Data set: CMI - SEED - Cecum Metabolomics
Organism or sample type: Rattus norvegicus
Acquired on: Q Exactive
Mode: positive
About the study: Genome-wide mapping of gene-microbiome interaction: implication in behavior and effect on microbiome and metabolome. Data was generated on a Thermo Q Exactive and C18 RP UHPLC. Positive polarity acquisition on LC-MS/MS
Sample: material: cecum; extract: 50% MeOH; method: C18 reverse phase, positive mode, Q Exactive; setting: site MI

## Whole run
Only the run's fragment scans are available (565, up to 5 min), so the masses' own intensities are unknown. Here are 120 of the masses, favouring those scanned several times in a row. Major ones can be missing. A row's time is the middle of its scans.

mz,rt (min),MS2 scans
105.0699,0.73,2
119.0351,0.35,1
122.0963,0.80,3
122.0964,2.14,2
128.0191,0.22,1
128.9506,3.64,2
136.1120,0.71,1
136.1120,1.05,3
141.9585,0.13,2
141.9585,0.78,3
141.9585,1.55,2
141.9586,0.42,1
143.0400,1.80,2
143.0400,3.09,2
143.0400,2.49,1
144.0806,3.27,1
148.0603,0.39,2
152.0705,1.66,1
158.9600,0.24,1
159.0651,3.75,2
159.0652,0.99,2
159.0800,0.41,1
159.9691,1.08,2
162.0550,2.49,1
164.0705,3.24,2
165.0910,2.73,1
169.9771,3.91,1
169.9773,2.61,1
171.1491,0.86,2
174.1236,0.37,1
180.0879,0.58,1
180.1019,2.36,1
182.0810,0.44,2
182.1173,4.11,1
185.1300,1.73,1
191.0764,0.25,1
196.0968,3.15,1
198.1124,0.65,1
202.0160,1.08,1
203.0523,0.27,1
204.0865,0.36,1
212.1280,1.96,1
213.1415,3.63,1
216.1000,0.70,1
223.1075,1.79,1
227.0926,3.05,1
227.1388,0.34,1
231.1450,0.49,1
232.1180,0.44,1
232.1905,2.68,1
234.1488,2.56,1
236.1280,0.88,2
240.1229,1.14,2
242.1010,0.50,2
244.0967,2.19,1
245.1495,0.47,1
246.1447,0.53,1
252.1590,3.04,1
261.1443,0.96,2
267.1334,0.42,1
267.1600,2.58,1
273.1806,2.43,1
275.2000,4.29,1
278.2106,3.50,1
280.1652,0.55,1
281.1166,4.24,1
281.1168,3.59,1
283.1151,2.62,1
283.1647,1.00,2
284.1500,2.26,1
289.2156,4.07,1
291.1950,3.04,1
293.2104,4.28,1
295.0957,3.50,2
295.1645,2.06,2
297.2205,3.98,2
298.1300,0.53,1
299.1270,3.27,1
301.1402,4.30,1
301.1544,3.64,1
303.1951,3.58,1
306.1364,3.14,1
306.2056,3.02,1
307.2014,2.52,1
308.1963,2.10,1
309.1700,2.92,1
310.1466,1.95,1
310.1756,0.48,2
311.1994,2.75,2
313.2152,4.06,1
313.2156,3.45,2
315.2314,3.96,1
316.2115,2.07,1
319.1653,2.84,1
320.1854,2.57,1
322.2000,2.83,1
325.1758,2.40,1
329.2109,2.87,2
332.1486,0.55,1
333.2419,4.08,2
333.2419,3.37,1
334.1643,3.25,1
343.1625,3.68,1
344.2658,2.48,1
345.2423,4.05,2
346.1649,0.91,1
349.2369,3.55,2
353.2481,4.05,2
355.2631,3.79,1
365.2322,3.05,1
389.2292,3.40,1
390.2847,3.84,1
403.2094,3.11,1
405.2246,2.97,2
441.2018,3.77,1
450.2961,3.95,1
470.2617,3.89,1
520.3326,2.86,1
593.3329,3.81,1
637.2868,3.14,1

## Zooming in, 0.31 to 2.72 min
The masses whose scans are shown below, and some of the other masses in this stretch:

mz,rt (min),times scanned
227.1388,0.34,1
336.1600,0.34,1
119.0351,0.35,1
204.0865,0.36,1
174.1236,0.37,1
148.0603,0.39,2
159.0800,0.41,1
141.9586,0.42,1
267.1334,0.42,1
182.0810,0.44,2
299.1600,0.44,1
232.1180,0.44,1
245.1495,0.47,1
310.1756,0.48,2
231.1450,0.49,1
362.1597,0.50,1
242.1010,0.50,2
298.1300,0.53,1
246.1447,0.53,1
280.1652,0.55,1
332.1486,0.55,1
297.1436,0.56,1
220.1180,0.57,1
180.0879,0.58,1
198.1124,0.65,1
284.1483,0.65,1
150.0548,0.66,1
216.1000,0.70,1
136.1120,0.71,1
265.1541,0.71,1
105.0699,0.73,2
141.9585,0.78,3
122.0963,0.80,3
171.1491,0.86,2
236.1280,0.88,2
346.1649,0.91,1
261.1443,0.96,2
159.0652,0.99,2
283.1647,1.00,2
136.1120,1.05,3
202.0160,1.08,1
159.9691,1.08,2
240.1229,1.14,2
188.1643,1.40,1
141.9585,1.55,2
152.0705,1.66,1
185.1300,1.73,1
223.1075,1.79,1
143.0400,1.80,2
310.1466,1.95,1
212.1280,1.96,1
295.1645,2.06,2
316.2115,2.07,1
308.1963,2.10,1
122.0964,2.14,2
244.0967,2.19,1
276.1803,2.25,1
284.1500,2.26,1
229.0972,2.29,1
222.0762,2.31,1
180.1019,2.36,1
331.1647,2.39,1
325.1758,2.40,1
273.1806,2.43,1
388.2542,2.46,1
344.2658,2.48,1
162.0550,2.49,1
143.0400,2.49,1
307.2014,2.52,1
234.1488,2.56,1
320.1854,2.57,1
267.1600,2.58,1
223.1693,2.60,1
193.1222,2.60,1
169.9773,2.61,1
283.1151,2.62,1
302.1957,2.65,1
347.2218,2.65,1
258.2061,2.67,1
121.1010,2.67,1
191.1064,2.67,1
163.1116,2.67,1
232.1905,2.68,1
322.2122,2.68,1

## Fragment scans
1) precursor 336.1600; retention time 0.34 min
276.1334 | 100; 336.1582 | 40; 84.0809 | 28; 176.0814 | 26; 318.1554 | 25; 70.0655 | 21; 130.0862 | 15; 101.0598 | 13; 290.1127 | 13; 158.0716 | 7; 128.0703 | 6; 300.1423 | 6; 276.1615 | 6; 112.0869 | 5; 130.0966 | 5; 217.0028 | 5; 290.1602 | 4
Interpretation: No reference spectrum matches. No formula scored well. Small ions: 130.0862 C6H12NO2+, 128.0703 C6H10NO2+, 112.0869 C5H10N3+, 101.0598 C5H9O2+, 84.0809 C5H10N+, 70.0655 C4H8N+. Often a marker: 84.0809 (lysine or pipecolate immonium), 70.0655 (proline immonium); isomers are possible.

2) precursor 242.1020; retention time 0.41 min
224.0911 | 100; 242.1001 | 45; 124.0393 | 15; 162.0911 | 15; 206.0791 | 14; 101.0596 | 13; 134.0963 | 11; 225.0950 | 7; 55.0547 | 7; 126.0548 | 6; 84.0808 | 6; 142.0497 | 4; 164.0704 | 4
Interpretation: Likely formula C11H15NO5 ([M+H]+, ion C11H16NO5+). Estimated probability 0.95.
Peaks:
55.0547: C4H7+
84.0808: C5H10N+
101.0596: C5H9O2+
124.0393: C6H6NO2+
126.0548: C6H8NO2+
134.0963: C9H12N+
142.0497: C6H8NO3+
162.0911: C10H12NO+
164.0704: C9H10NO2+
224.0911: C11H14NO4+
242.1001: C11H16NO5+ (precursor)

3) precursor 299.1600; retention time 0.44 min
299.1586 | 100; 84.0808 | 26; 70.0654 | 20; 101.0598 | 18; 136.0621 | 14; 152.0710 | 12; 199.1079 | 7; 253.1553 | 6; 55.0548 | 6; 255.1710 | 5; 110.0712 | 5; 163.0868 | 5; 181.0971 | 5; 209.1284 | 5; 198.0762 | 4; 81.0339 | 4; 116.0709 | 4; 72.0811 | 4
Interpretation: Best ion formula, uncertain: C14H23N2O5+. Estimated probability 0.62.
Peaks:
55.0548: C4H7+
70.0654: C4H8N+
72.0811: C4H10N+
81.0339: C5H5O+
84.0808: C5H10N+
101.0598: C5H9O2+
116.0709: C5H10NO2+
136.0621: C7H8N2O+•
152.0710: C8H10NO2+
163.0868: C9H11N2O+
181.0971: C9H13N2O2+
198.0762: C9H12NO4+
199.1079: C9H15N2O3+
209.1284: C11H17N2O2+
253.1553: C13H21N2O3+
255.1710: C13H23N2O3+
299.1586: C14H23N2O5+ (precursor)

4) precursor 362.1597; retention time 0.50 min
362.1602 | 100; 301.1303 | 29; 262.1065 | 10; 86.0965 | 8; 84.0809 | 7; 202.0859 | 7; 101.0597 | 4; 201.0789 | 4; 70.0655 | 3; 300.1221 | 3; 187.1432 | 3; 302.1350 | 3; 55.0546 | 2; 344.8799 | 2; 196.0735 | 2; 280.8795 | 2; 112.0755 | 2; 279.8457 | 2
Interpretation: The ion is best explained as C19H24NO6+.
Peaks:
55.0546: C4H7+
70.0655: C4H8N+
84.0809: C5H10N+
86.0965: C5H12N+
101.0597: C5H9O2+
112.0755: C6H10NO+
201.0789: C12H11NO2+•
202.0859: C12H12NO2+
262.1065: C14H16NO4+
300.1221: C17H18NO4+
301.1303: C17H19NO4+•
362.1602: C19H24NO6+ (precursor)

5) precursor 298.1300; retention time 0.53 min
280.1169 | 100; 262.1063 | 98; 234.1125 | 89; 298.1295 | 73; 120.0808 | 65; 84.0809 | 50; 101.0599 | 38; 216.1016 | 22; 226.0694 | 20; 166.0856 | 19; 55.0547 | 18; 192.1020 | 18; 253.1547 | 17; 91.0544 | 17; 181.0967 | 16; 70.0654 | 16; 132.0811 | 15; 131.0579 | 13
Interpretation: Likely formula C14H19NO6 ([M+H]+, ion C14H20NO6+). Estimated probability 0.95.
Peaks:
55.0547: C4H7+
70.0654: C4H8N+
84.0809: C5H10N+
91.0544: C7H7+
101.0599: C5H9O2+
120.0808: C8H10N+
132.0811: C9H10N+
166.0856: C9H12NO2+
192.1020: C11H14NO2+
216.1016: C13H14NO2+
234.1125: C13H16NO3+
262.1063: C14H16NO4+
280.1169: C14H18NO5+
298.1295: C14H20NO6+ (precursor)
Candidates for C14H19NO6 [M+H]+, with the chance of each:
O=C(O)C(Cc1ccccc1)NCC1(O)OCC(O)C1O 0.15
O=C(O)C(Cc1ccccc1)NCC(=O)C(O)C(O)CO 0.13
something else 0.72

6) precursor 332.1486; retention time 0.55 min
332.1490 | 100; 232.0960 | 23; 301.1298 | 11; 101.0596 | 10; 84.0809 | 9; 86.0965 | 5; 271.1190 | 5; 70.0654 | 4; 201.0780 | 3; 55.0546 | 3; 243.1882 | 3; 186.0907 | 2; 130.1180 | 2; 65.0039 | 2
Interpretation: Formula only (level 4): C18H21NO5, [M+H]+.
Peaks:
55.0546: C4H7+
70.0654: C4H8N+
84.0809: C5H10N+
86.0965: C5H12N+
101.0596: C5H9O2+
186.0907: C12H12NO+
201.0780: C12H11NO2+•
232.0960: C13H14NO3+
271.1190: C16H17NO3+•
301.1298: C17H19NO4+•
332.1490: C18H22NO5+ (precursor)

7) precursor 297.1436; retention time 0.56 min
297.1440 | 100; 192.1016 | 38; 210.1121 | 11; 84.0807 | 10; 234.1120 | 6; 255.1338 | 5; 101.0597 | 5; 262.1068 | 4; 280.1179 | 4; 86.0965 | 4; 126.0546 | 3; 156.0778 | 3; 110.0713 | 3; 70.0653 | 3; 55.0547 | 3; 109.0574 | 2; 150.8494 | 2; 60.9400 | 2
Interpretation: Ion C14H21N2O5+; neutral C14H20N2O5, RDBE 6; structure open.
Peaks:
55.0547: C4H7+
70.0653: C4H8N+
84.0807: C5H10N+
86.0965: C5H12N+
101.0597: C5H9O2+
126.0546: C6H8NO2+
192.1016: C11H14NO2+
210.1121: C11H16NO3+
234.1120: C13H16NO3+
255.1338: C12H19N2O4+
262.1068: C14H16NO4+
280.1179: C14H18NO5+
297.1440: C14H21N2O5+ (precursor)

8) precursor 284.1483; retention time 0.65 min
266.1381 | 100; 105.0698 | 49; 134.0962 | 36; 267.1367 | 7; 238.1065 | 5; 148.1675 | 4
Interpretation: Likely formula C14H21NO5 ([M+H]+, ion C14H22NO5+). Estimated probability 0.97.
Peaks:
105.0698: C8H9+
134.0962: C9H12N+
238.1065: C12H16NO4+
266.1381: C14H20NO4+
Candidates for C14H21NO5 [M+H]+, with the chance of each:
3,4,5,6-tetrahydroxy-2-(2-phenylethylamino)hexanal, O=CC(NCCc1ccccc1)C(O)C(O)C(O)CO 0.14
OCC1OC(O)(CNCCc2ccccc2)C(O)C1O (in silico) 0.05
OC1COC(O)(CNCCc2ccccc2)C(O)C1O (in silico) 0.05
OCC1(O)OC(CNCCc2ccccc2)C(O)C1O 0.03
something else 0.73

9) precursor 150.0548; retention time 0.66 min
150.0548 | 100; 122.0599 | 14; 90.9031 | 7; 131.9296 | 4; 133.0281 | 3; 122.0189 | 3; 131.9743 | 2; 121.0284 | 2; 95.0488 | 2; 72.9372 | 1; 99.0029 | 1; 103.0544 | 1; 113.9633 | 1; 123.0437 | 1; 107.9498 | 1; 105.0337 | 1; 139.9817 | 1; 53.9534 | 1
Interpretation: Composition C8H8NO2+; not identified further. Estimated probability 1.00.
Peaks:
95.0488: C6H7O+
105.0337: C7H5O+
121.0284: C7H5O2+
122.0599: C7H8NO+
123.0437: C7H7O2+
133.0281: C8H5O2+
150.0548: C8H8NO2+ (precursor)

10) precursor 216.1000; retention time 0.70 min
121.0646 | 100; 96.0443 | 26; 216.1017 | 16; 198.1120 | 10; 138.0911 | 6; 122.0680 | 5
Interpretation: Composition C11H15NNaO2+; not identified further. Another ion of the same compound would help confirm this. Estimated probability 0.92.
Peaks:
96.0443: C5H6NO+
121.0646: C8H9O+
138.0911: C8H12NO+
216.1017: C11H15NNaO2+ (precursor)

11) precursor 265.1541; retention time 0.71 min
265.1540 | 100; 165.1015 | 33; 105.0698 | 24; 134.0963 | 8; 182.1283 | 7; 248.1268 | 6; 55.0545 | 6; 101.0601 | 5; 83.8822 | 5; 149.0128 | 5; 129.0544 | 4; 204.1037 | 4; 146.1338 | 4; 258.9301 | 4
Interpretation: Best ion formula, uncertain: C14H21N2O3+. Estimated probability 0.60.
Peaks:
55.0545: C4H7+
101.0601: C5H9O2+
105.0698: C8H9+
129.0544: C6H9O3+
134.0963: C9H12N+
165.1015: C9H13N2O+
248.1268: C14H18NO3+
265.1540: C14H21N2O3+ (precursor)

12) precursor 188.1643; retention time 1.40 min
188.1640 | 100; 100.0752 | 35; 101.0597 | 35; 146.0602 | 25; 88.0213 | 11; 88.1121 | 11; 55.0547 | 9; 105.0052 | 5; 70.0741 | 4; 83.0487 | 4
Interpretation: Likely formula C10H21NO2 ([M+H]+, ion C10H22NO2+). Estimated probability 0.98.
Peaks:
55.0547: C4H7+
83.0487: C5H7O+
88.1121: C5H14N+
100.0752: C5H10NO+
101.0597: C5H9O2+
188.1640: C10H22NO2+ (precursor)

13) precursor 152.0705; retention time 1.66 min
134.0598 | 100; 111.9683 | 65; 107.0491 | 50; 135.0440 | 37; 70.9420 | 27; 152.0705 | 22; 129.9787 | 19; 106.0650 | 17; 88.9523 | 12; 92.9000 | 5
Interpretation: Likely formula C8H9NO2 ([M+H]+, ion C8H10NO2+). Estimated probability 0.98.
Peaks:
106.0650: C7H8N+
107.0491: C7H7O+
134.0598: C8H8NO+
135.0440: C8H7O2+
152.0705: C8H10NO2+ (precursor)
Candidates for C8H9NO2 [M+H]+, with the chance of each:
Phenylglycine, NC(C(=O)O)c1ccccc1 0.15
something else 0.85

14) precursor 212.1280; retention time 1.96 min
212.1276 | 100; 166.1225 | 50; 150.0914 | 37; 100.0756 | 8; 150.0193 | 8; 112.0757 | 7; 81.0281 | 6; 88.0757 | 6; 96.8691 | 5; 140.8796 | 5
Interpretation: Composition C11H18NO3+; not identified further. Estimated probability 1.00.
Peaks:
88.0757: C4H10NO+
100.0756: C5H10NO+
112.0757: C6H10NO+
150.0914: C9H12NO+
166.1225: C10H16NO+
212.1276: C11H18NO3+ (precursor)

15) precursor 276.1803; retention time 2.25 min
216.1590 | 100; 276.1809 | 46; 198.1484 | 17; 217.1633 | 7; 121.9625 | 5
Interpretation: Likely formula C13H25NO5 ([M+H]+, ion C13H26NO5+). Estimated probability 0.95.
Peaks:
198.1484: C11H20NO2+
216.1590: C11H22NO3+
276.1809: C13H26NO5+ (precursor)

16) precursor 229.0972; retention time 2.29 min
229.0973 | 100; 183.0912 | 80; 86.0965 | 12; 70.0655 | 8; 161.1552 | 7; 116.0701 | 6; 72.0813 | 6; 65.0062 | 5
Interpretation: Best ion formula, uncertain: C13H13N2O2+. Estimated probability 0.76.
Peaks:
70.0655: C4H8N+
183.0912: C12H11N2+
229.0973: C13H13N2O2+ (precursor)
Candidates for C13H12N2O2 [M+H]+, with the chance of each:
CC1=NC(C(=O)O)Cc2c1[nH]c1ccccc21 0.32
something else 0.68

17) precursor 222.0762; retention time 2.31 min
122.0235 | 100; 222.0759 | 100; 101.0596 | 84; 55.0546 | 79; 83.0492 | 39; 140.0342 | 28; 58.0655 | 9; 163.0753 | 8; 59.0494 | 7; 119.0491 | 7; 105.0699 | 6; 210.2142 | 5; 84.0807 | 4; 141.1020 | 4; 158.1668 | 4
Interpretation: Ion C11H12NO4+; neutral C11H11NO4, RDBE 7; structure open.
Peaks:
55.0546: C4H7+
58.0655: C3H8N+
59.0494: C3H7O+
83.0492: C5H7O+
101.0596: C5H9O2+
105.0699: C8H9+
119.0491: C8H7O+
122.0235: C6H4NO2+
140.0342: C6H6NO3+
163.0753: C10H11O2+
222.0759: C11H12NO4+ (precursor)

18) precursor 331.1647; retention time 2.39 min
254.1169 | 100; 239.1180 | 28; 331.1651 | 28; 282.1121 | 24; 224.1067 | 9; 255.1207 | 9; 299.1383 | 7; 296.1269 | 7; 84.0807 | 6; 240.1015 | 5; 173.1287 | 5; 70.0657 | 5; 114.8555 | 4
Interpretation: Best ion formula, uncertain: C18H23N2O4+. Estimated probability 0.62.
Peaks:
70.0657: C4H8N+
84.0807: C5H10N+
173.1287: C8H17N2O2+
224.1067: C15H14NO+
239.1180: C15H15N2O+
240.1015: C15H14NO2+
254.1169: C16H16NO2+
282.1121: C17H16NO3+
296.1269: C18H18NO3+
299.1383: C17H19N2O3+
331.1651: C18H23N2O4+ (precursor)

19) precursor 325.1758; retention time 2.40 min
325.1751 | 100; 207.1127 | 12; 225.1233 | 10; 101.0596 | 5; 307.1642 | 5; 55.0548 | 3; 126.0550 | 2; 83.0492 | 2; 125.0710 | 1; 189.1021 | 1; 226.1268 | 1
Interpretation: Level 4: C16H24N2O5 | [M+H]+.
Peaks:
55.0548: C4H7+
83.0492: C5H7O+
101.0596: C5H9O2+
125.0710: C6H9N2O+
126.0550: C6H8NO2+
189.1021: C11H13N2O+
207.1127: C11H15N2O2+
225.1233: C11H17N2O3+
307.1642: C16H23N2O4+
325.1751: C16H25N2O5+ (precursor)

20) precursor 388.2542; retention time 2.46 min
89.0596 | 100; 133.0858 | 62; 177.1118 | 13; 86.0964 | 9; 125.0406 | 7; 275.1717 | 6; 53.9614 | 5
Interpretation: C16H34O9, seen as [M+NH4]+; assigned to Octaethylene glycol, OCCOCCOCCOCCOCCOCCOCCOCCO. Estimated probability 0.90. Class: Organooxygen compounds.
Peaks:
89.0596: C4H9O2+
133.0858: C6H13O3+
177.1118: C8H17O4+
Candidates for C16H34O9 [M+NH4]+, with the chance of each:
Octaethylene glycol, OCCOCCOCCOCCOCCOCCOCCOCCO 0.90
something else 0.10

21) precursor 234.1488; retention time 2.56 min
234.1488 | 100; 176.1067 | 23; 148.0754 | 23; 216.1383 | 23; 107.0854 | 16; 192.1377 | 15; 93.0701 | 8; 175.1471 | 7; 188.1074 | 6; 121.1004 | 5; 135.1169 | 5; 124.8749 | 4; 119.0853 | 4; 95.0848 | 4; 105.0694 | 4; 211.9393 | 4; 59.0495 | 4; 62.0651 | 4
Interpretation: Composition C14H20NO2+; not identified further. Estimated probability 0.99.
Peaks:
59.0495: C3H7O+
93.0701: C7H9+
95.0848: C7H11+
105.0694: C8H9+
107.0854: C8H11+
119.0853: C9H11+
121.1004: C9H13+
135.1169: C10H15+
148.0754: C9H10NO+
175.1471: C13H19+
176.1067: C11H14NO+
188.1074: C12H14NO+
192.1377: C12H18NO+
216.1383: C14H18NO+
234.1488: C14H20NO2+ (precursor)

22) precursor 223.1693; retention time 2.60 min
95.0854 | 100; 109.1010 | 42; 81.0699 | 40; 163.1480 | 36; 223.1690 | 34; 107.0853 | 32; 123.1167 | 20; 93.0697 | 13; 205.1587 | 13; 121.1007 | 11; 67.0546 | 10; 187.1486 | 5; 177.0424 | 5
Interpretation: Composition C14H23O2+; not identified further. Estimated probability 1.00.
Peaks:
67.0546: C5H7+
81.0699: C6H9+
93.0697: C7H9+
95.0854: C7H11+
107.0853: C8H11+
109.1010: C8H13+
121.1007: C9H13+
123.1167: C9H15+
163.1480: C12H19+
187.1486: C14H19+
205.1587: C14H21O+
223.1690: C14H23O2+ (precursor)

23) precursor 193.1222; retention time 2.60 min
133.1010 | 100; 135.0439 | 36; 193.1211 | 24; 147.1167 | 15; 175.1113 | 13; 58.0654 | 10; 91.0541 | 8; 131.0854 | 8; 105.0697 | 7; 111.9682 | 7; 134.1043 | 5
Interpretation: Composition C12H17O2+; not identified further. Estimated probability 1.00.
Peaks:
91.0541: C7H7+
105.0697: C8H9+
131.0854: C10H11+
133.1010: C10H13+
135.0439: C8H7O2+
147.1167: C11H15+
175.1113: C12H15O+
193.1211: C12H17O2+ (precursor)
Candidates for C12H16O2 [M+H]+, with the chance of each:
CC(=O)OC1CC2CC1C1CC=CC21 0.22
C=C(C)C1C=CC2(C)OC(=O)CC2C1 0.06
something else 0.72

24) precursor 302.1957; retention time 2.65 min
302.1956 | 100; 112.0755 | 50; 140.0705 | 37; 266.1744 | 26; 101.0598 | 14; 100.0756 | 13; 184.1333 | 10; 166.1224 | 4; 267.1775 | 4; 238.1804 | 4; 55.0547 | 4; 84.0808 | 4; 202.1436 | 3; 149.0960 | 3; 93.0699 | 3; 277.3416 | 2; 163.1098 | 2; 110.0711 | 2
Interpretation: Likely formula C15H27NO5 ([M+H]+, ion C15H28NO5+). Estimated probability 0.92.
Peaks:
55.0547: C4H7+
84.0808: C5H10N+
93.0699: C7H9+
100.0756: C5H10NO+
101.0598: C5H9O2+
112.0755: C6H10NO+
140.0705: C7H10NO2+
149.0960: C10H13O+
166.1224: C10H16NO+
184.1333: C10H18NO2+
202.1436: C10H20NO3+
238.1804: C14H24NO2+
266.1744: C15H24NO3+
302.1956: C15H28NO5+ (precursor)

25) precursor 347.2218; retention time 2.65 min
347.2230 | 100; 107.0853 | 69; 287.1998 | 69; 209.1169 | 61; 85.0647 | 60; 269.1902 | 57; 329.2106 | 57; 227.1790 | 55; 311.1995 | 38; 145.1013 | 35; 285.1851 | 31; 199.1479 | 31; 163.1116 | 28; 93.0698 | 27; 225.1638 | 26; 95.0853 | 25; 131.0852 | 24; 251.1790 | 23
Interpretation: Composition C21H31O4+; not identified further. Estimated probability 1.00.
Peaks:
85.0647: C5H9O+
93.0698: C7H9+
95.0853: C7H11+
107.0853: C8H11+
131.0852: C10H11+
145.1013: C11H13+
163.1116: C11H15O+
199.1479: C15H19+
209.1169: C12H17O3+
225.1638: C17H21+
227.1790: C17H23+
251.1790: C19H23+
269.1902: C19H25O+
285.1851: C19H25O2+
287.1998: C19H27O2+
311.1995: C21H27O2+
329.2106: C21H29O3+
347.2230: C21H31O4+ (precursor)

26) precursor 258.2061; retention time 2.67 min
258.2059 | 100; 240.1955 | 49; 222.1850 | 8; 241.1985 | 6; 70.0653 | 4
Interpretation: Likely formula C14H27NO3 ([M+H]+, ion C14H28NO3+). Estimated probability 0.95.
Peaks:
70.0653: C4H8N+
222.1850: C14H24NO+
240.1955: C14H26NO2+
258.2059: C14H28NO3+ (precursor)
Candidates for C14H27NO3 [M+H]+, with the chance of each:
CC1NC(CCCCCCCC(=O)O)CCC1O 0.21
something else 0.79

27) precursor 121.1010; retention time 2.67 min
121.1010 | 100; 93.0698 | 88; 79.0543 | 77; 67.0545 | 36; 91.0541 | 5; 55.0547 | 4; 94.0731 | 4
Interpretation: Composition C9H13+; not identified further. Estimated probability 1.00.
Peaks:
55.0547: C4H7+
67.0545: C5H7+
79.0543: C6H7+
91.0541: C7H7+
93.0698: C7H9+
121.1010: C9H13+ (precursor)

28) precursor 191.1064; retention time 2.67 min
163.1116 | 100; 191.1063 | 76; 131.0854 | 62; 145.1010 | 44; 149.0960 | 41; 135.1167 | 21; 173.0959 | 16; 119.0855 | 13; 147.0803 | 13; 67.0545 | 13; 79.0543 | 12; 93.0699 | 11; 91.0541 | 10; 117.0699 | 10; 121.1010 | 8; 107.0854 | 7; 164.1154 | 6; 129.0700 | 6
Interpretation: Composition C12H15O2+; not identified further. Estimated probability 1.00.
Peaks:
67.0545: C5H7+
79.0543: C6H7+
91.0541: C7H7+
93.0699: C7H9+
107.0854: C8H11+
117.0699: C9H9+
119.0855: C9H11+
121.1010: C9H13+
129.0700: C10H9+
131.0854: C10H11+
135.1167: C10H15+
145.1010: C11H13+
147.0803: C10H11O+
149.0960: C10H13O+
163.1116: C11H15O+
173.0959: C12H13O+
191.1063: C12H15O2+ (precursor)

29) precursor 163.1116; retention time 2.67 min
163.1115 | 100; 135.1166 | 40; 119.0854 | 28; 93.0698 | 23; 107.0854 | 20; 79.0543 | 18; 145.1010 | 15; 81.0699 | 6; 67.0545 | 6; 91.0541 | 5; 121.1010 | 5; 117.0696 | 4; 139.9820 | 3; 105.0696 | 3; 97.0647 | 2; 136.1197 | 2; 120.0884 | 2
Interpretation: Composition C11H15O+; not identified further. Estimated probability 1.00.
Peaks:
67.0545: C5H7+
79.0543: C6H7+
81.0699: C6H9+
91.0541: C7H7+
93.0698: C7H9+
97.0647: C6H9O+
105.0696: C8H9+
107.0854: C8H11+
117.0696: C9H9+
119.0854: C9H11+
121.1010: C9H13+
135.1166: C10H15+
145.1010: C11H13+
163.1115: C11H15O+ (precursor)

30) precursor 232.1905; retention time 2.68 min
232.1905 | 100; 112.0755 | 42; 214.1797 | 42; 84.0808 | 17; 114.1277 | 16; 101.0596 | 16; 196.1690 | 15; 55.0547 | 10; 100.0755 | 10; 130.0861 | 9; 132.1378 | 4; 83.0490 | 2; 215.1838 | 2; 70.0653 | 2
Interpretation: Likely formula C12H25NO3 ([M+H]+, ion C12H26NO3+). Estimated probability 0.99.
Peaks:
55.0547: C4H7+
70.0653: C4H8N+
83.0490: C5H7O+
84.0808: C5H10N+
100.0755: C5H10NO+
101.0596: C5H9O2+
112.0755: C6H10NO+
114.1277: C7H16N+
130.0861: C6H12NO2+
132.1378: C7H18NO+
196.1690: C12H22NO+
214.1797: C12H24NO2+
232.1905: C12H26NO3+ (precursor)

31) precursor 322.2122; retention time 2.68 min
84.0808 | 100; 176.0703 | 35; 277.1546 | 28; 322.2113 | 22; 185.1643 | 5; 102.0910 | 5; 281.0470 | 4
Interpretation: C17H28N3O3+ fits the precursor's mass; [M+H]+ of C17H27N3O3. Structure not assigned.
Peaks:
84.0808: C5H10N+
102.0910: C5H12NO+
176.0703: C10H10NO2+
185.1643: C10H21N2O+
277.1546: C15H21N2O3+
322.2113: C17H28N3O3+ (precursor)

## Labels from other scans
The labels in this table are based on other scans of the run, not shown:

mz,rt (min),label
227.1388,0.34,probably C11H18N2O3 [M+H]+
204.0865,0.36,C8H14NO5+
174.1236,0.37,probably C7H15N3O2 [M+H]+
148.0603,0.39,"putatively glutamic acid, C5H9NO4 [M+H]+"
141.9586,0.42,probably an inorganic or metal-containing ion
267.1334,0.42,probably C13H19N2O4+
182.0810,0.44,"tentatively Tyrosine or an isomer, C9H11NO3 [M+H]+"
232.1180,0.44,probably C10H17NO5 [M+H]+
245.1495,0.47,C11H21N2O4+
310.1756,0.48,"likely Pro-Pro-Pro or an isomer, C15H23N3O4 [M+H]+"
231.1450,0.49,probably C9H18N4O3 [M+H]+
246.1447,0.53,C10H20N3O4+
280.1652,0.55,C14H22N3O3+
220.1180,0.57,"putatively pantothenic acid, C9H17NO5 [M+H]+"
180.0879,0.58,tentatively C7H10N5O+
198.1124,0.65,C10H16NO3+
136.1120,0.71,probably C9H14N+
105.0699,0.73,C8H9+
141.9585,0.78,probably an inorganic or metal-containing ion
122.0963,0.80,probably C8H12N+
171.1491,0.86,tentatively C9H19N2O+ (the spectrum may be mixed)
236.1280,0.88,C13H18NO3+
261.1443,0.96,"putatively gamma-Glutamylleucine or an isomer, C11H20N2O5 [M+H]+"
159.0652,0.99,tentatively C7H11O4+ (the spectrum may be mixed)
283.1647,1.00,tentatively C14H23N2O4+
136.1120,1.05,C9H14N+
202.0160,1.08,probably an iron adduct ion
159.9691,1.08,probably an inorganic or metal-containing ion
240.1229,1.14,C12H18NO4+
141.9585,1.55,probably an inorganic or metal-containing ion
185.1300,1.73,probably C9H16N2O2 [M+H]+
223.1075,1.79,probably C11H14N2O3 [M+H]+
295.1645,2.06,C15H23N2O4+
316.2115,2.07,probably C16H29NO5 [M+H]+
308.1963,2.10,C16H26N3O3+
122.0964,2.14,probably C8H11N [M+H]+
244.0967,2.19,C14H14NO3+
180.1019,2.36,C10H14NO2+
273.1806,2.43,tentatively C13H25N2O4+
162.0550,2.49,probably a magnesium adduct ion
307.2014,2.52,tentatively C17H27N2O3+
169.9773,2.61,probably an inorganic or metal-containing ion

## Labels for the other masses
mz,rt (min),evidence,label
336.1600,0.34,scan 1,unknown
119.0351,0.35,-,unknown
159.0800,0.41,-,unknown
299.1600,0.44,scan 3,tentatively C14H23N2O5+
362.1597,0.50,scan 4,C19H24NO6+
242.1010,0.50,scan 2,probably C11H15NO5 [M+H]+
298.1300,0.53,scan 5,probably C14H19NO6 [M+H]+
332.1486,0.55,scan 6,probably C18H21NO5 [M+H]+
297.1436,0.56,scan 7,C14H21N2O5+
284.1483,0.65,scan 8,probably C14H21NO5 [M+H]+
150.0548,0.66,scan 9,C8H8NO2+
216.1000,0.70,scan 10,probably C11H15NNaO2+
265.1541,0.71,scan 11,tentatively C14H21N2O3+
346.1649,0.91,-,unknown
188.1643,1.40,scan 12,probably C10H21NO2 [M+H]+
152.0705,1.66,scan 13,probably C8H9NO2 [M+H]+
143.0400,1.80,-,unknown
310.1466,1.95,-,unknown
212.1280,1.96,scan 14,C11H18NO3+
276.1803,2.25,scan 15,probably C13H25NO5 [M+H]+
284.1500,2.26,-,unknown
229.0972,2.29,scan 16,tentatively C13H13N2O2+
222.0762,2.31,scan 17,C11H12NO4+
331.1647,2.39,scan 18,tentatively C18H23N2O4+
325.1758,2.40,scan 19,probably C16H24N2O5 [M+H]+
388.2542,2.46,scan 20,"Octaethylene glycol, C16H34O9 [M+NH4]+, usually a lab contaminant"
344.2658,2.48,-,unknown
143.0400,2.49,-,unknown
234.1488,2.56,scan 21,C14H20NO2+
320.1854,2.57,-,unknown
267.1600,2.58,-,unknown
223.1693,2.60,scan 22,C14H23O2+
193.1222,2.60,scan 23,C12H17O2+
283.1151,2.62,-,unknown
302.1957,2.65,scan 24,probably C15H27NO5 [M+H]+
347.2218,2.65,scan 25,C21H31O4+
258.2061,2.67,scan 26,probably C14H27NO3 [M+H]+
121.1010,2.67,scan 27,C9H13+
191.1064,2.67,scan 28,C12H15O2+
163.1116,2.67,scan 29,C11H15O+
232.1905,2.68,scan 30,probably C12H25NO3 [M+H]+
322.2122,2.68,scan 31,probably C17H27N3O3 [M+H]+